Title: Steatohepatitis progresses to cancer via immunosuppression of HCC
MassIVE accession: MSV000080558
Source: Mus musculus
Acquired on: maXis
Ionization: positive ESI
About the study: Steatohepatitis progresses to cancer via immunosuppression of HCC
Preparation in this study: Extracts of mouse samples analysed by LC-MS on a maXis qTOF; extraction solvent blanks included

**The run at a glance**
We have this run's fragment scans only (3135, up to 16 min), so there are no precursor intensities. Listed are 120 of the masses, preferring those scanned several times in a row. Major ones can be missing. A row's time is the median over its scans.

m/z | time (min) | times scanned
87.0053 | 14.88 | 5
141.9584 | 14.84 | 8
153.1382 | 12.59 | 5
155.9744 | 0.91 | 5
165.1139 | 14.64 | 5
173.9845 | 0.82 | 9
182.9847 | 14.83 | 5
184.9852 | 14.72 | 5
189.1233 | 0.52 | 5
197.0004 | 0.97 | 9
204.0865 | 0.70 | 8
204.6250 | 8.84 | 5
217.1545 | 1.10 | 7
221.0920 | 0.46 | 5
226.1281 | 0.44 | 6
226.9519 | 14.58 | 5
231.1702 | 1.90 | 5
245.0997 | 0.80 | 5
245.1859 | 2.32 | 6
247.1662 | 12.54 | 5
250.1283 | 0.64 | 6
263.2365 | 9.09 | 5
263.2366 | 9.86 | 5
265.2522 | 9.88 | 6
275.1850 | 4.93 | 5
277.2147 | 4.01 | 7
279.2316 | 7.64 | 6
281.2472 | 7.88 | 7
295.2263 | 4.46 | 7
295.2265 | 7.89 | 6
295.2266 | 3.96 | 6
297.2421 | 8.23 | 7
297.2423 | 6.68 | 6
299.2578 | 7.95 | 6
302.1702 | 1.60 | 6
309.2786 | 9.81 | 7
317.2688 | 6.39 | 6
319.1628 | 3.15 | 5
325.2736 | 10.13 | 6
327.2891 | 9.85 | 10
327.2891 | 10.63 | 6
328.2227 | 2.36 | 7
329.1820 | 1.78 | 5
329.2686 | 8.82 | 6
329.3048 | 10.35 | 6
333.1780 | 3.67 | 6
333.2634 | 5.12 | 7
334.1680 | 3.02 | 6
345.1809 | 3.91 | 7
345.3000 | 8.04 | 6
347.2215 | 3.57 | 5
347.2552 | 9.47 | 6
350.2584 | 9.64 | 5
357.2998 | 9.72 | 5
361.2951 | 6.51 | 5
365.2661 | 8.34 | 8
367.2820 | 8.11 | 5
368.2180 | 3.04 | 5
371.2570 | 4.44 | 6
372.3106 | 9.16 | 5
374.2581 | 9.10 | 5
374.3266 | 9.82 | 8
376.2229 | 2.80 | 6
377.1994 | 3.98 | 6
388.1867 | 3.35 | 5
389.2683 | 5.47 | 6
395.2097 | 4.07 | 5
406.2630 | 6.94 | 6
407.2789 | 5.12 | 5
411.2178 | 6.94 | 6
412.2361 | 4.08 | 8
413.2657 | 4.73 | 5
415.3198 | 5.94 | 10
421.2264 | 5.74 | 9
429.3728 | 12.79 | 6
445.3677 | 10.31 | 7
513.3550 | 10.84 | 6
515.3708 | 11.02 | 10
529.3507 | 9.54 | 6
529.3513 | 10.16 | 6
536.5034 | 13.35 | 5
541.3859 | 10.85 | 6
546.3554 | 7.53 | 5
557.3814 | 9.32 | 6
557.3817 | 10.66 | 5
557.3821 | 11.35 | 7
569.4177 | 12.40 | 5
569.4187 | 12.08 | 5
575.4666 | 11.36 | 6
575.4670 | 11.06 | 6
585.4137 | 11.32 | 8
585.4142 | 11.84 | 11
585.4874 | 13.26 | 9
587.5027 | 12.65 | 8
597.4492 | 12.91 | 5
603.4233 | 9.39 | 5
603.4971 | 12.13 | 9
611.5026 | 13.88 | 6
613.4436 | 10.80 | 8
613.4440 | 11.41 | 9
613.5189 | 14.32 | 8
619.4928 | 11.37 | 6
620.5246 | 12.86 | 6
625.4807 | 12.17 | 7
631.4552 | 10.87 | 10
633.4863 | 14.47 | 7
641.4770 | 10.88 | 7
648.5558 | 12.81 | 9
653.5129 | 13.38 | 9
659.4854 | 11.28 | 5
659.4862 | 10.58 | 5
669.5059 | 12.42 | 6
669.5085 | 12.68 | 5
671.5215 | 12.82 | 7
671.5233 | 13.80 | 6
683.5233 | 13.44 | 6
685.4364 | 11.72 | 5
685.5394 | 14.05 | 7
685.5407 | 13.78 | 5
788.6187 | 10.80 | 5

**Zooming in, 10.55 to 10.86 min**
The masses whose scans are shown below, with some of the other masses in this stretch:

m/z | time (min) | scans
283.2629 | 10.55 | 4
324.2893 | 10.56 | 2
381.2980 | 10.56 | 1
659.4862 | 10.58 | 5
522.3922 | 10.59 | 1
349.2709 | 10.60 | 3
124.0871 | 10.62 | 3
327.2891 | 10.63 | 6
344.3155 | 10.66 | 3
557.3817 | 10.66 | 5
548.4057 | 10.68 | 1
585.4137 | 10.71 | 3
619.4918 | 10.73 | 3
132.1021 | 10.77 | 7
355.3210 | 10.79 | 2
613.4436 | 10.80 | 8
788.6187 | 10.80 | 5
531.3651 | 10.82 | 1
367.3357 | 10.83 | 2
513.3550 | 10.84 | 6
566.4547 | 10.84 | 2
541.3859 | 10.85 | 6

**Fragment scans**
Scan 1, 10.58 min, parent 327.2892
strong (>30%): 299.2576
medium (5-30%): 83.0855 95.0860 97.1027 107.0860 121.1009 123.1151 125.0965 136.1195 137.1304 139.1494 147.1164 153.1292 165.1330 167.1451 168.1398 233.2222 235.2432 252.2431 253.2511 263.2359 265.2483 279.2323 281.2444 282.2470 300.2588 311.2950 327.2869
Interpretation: Best ion formula, uncertain: C20H39O3+. Confidence 0.83.
Assigned peaks: 327.2869 = C20H39O3+ (precursor) | 299.2576 = C18H35O3+ (loss of C2H4) | 279.2323 = C18H31O2+ | 263.2359 = C18H31O+ | 235.2432 = C17H31+ (loss of C3H8O3) | 147.1164 = C11H15+ | 125.0965 = C8H13O+ | 121.1009 = C9H13+ | 107.0860 = C8H11+ | 95.0860 = C7H11+ | 83.0855 = C6H11+

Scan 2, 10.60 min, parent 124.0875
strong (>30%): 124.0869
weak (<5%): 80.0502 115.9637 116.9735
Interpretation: Ion C6H10N3+, likely [M+H]+ of C6H9N3; structure open.

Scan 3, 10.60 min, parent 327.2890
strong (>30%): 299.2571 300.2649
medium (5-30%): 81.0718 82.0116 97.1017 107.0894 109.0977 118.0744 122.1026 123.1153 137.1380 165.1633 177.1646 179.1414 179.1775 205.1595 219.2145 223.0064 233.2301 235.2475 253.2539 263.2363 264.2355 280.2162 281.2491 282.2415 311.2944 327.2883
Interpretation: Ion C20H39O3+, likely [M+H]+ of C20H38O3; structure open. Confidence 0.71.
Assigned peaks: 327.2883 = C20H39O3+ (precursor) | 299.2571 = C18H35O3+ (loss of C2H4) | 281.2491 = C18H33O2+ (loss of C2H6O) | 263.2363 = C18H31O+ | 253.2539 = C17H33O+ (loss of C3H6O2) | 177.1646 = C13H21+ | 165.1633 = C12H21+ | 97.1017 = C7H13+
Possible structures for C20H38O3 [M+H]+ (probability): 5% ethyl 10-oxooctadecanoate, CCCCCCCCC(=O)CCCCCCCCC(=O)OCC | 4% ethyl 12-oxooctadecanoate, CCCCCCC(=O)CCCCCCCCCCC(=O)OCC | 4% ethyl 8-(3-octyloxiran-2-yl)octanoate, CCCCCCCCC1OC1CCCCCCCC(=O)OCC | 4% ethyl 7-oxooctadecanoate, CCCCCCCCCCCC(=O)CCCCCC(=O)OCC | 83% other

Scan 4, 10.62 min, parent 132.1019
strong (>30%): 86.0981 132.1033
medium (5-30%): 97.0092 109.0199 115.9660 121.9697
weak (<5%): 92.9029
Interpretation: Composition C6H14NO2+; not identified further. A better scan would help confirm this.

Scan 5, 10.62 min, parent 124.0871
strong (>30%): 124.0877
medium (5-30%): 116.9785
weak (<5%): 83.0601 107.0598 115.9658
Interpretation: Composition C6H10N3+; not identified further.

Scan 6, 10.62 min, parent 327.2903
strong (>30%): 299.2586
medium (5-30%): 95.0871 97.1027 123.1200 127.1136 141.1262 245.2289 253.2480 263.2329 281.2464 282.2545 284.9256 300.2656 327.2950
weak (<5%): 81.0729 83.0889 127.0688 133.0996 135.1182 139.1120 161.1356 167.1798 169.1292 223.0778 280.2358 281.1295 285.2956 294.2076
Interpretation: Best ion formula, uncertain: C20H39O3+. A better scan would help confirm this. Confidence 0.89.
Assigned peaks: 299.2586 = C18H35O3+ (loss of C2H4) | 281.2464 = C18H33O2+ (loss of C2H6O)
Possible structures for C20H38O3 [M+H]+ (probability): 4% ethyl 10-oxooctadecanoate, CCCCCCCCC(=O)CCCCCCCCC(=O)OCC | 4% ethyl 12-oxooctadecanoate, CCCCCCC(=O)CCCCCCCCCCC(=O)OCC | 3% ethyl 8-(3-octyloxiran-2-yl)octanoate, CCCCCCCCC1OC1CCCCCCCC(=O)OCC | 3% ethyl 7-oxooctadecanoate, CCCCCCCCCCCC(=O)CCCCCC(=O)OCC | 86% other

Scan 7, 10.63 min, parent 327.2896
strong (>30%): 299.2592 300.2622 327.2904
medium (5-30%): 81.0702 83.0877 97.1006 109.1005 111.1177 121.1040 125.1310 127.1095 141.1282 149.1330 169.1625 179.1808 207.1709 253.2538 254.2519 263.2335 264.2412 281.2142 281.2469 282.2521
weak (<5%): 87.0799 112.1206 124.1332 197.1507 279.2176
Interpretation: Best ion formula, uncertain: C20H39O3+. A better scan would help confirm this. Confidence 0.80.
Assigned peaks: 327.2904 = C20H39O3+ (precursor) | 299.2592 = C18H35O3+ (loss of C2H4) | 281.2469 = C18H33O2+ (loss of C2H6O) | 253.2538 = C17H33O+ (loss of C3H6O2) | 149.1330 = C11H17+ | 141.1282 = C9H17O+ | 111.1177 = C8H15+ | 109.1005 = C8H13+ | 97.1006 = C7H13+ | 87.0799 = C5H11O+ | 81.0702 = C6H9+

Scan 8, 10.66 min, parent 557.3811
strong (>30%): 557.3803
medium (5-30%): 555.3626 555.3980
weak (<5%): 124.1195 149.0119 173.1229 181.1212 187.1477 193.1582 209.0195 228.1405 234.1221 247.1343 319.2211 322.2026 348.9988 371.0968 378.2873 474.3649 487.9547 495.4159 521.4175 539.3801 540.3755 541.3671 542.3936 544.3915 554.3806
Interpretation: Likely siloxane background ion. A better scan would help confirm this. Confidence 0.93.

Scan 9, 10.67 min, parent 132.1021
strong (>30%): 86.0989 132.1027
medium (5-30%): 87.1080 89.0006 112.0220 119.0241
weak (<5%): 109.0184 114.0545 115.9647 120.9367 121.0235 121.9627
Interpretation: Composition C6H14NO2+; not identified further.

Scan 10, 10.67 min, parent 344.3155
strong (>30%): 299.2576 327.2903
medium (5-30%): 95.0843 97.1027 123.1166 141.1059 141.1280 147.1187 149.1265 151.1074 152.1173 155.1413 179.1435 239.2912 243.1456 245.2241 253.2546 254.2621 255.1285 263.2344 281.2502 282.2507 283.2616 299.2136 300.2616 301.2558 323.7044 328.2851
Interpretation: Comes out with scan 3, and the two masses fit one molecule, C20H38O3, as [M+H]+ there and [M+NH4]+ here. The ion is then C20H42NO3+.
Assigned peaks: 328.2851 = C19H38NO3+ (loss of CH4) | 327.2903 = C20H39O3+ (loss of NH3) | 299.2576 = C18H35O3+ (loss of C2H7N) | 179.1435 = C12H19O+ | 141.1280 = C9H17O+ | 123.1166 = C9H15+
Possible structures for C20H38O3 [M+NH4]+ (probability): 10% ethyl 3-oxooctadecanoate, CCCCCCCCCCCCCCCC(=O)CC(=O)OCC | 4% ethyl 12-oxooctadecanoate, CCCCCCC(=O)CCCCCCCCCCC(=O)OCC | 3% ethyl 7-oxooctadecanoate, CCCCCCCCCCCC(=O)CCCCCC(=O)OCC | 3% ethyl 8-oxooctadecanoate, CCCCCCCCCCC(=O)CCCCCCC(=O)OCC | 80% other

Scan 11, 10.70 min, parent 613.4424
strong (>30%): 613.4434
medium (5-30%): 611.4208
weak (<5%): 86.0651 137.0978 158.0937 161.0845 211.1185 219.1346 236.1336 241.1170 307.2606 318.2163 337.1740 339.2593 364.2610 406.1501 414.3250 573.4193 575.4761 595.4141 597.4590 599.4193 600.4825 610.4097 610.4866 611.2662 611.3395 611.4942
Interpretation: Best ion formula, uncertain: C38H61O6+. A better scan would help confirm this.

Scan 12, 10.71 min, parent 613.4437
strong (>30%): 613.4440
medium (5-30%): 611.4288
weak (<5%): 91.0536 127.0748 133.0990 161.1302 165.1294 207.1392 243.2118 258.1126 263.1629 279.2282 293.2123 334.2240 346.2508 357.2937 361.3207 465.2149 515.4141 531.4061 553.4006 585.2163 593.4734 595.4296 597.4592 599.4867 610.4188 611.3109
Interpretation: Best ion formula, uncertain: C38H61O6+. A better scan would help confirm this.

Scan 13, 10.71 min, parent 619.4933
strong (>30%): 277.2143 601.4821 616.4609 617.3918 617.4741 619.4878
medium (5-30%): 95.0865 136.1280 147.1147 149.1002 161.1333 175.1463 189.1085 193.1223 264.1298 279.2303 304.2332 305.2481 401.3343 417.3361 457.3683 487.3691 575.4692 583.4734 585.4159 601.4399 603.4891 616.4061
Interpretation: Best ion formula, uncertain: C38H67O6+.

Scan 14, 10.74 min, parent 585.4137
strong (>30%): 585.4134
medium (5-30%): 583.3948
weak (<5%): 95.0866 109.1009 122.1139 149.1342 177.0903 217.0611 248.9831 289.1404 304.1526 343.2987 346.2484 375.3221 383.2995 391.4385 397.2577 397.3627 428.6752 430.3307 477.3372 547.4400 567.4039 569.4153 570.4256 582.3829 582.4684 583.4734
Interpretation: Losses from the precursor: H2O to 567.4039. Fragments with one fitting formula: 109.1009 C8H13+.

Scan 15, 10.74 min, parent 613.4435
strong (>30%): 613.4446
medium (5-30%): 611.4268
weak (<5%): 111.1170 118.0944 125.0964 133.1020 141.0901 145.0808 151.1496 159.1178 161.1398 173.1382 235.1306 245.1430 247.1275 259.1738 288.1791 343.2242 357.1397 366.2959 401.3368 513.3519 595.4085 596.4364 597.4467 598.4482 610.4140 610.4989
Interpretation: Best ion formula, uncertain: C38H61O6+. A better scan would help confirm this.

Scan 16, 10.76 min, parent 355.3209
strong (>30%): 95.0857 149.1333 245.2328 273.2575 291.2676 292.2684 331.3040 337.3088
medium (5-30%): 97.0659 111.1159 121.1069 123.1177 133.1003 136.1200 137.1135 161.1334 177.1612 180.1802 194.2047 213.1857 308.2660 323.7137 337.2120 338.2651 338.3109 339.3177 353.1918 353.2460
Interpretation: Composition C22H43O3+; not identified further. Confidence 0.97.
Assigned peaks: 337.3088 = C22H41O2+ (loss of H2O) | 291.2676 = C20H35O+ | 273.2575 = C20H33+ | 213.1857 = C13H25O2+ | 161.1334 = C12H17+ | 149.1333 = C11H17+ | 133.1003 = C10H13+ | 123.1177 = C9H15+ | 111.1159 = C8H15+ | 97.0659 = C6H9O+ | 95.0857 = C7H11+

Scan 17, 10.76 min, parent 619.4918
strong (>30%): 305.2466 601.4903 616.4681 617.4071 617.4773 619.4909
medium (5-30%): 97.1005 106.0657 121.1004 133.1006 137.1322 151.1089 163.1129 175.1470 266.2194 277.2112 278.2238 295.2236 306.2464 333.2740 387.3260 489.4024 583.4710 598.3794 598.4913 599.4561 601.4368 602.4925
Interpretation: Best ion formula, uncertain: C38H67O6+.

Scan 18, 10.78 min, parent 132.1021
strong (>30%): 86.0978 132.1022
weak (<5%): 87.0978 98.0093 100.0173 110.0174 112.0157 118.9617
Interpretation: Composition C6H14NO2+; not identified further. A better scan would help confirm this.

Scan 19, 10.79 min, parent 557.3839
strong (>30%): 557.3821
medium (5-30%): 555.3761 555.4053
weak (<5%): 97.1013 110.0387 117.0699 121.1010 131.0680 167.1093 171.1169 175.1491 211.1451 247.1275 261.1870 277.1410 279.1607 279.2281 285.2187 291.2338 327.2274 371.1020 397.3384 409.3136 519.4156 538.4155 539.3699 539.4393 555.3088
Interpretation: Best ion formula, uncertain: C34H53O6+.

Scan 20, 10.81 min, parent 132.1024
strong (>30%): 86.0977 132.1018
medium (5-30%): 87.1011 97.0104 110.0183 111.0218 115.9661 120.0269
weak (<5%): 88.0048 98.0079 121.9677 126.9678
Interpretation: Composition C6H14NO2+; not identified further. A better scan would help confirm this.

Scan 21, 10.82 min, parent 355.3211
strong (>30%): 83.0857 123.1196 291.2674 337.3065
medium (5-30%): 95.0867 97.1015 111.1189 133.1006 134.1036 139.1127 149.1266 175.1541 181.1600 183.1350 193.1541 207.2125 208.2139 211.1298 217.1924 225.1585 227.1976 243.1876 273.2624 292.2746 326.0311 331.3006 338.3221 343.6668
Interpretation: Composition C22H43O3+; not identified further.

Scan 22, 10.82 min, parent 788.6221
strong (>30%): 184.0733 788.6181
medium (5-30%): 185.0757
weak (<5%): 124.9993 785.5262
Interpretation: Probably PC 36:1, C44H86NO8P, as [M+H]+. Confidence 0.81.
Assigned peaks: 788.6181 = C44H87NO8P+ (precursor) | 184.0733 = C5H15NO4P+ | 124.9993 = C2H6O4P+

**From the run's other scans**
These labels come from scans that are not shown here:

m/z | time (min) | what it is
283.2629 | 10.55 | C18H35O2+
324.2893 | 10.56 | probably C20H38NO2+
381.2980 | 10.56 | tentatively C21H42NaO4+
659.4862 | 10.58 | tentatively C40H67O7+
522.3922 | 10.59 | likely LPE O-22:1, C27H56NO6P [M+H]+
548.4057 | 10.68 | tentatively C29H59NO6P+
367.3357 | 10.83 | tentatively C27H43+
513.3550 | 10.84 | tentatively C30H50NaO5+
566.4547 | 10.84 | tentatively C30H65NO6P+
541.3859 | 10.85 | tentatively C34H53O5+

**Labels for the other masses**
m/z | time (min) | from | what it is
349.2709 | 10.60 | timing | probably [M+Na]+ of the molecule that gives 327.2891 (C20H38O3)
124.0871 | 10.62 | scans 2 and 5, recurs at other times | probably C6H9N3 [M+H]+ (perhaps background, or a peak's tail)
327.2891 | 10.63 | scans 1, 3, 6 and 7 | probably C20H38O3 [M+H]+
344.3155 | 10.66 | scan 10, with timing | probably [M+NH4]+ of the molecule that gives 327.2891 (C20H38O3)
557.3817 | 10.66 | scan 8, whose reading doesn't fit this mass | unassigned
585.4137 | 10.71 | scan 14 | unassigned
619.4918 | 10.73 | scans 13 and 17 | tentatively C38H67O6+
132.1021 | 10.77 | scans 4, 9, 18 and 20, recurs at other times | probably C6H14NO2+ (perhaps background, or a peak's tail)
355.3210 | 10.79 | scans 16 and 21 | C22H43O3+
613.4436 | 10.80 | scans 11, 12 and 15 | tentatively C38H61O6+
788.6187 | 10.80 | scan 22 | likely PC 36:1, C44H86NO8P [M+H]+
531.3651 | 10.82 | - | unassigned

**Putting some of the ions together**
- At 10.63 min, 3 masses probably come from one molecule, C20H38O3: 327.2891 [M+H]+, 349.2709 [M+Na]+ and 344.3155 [M+NH4]+.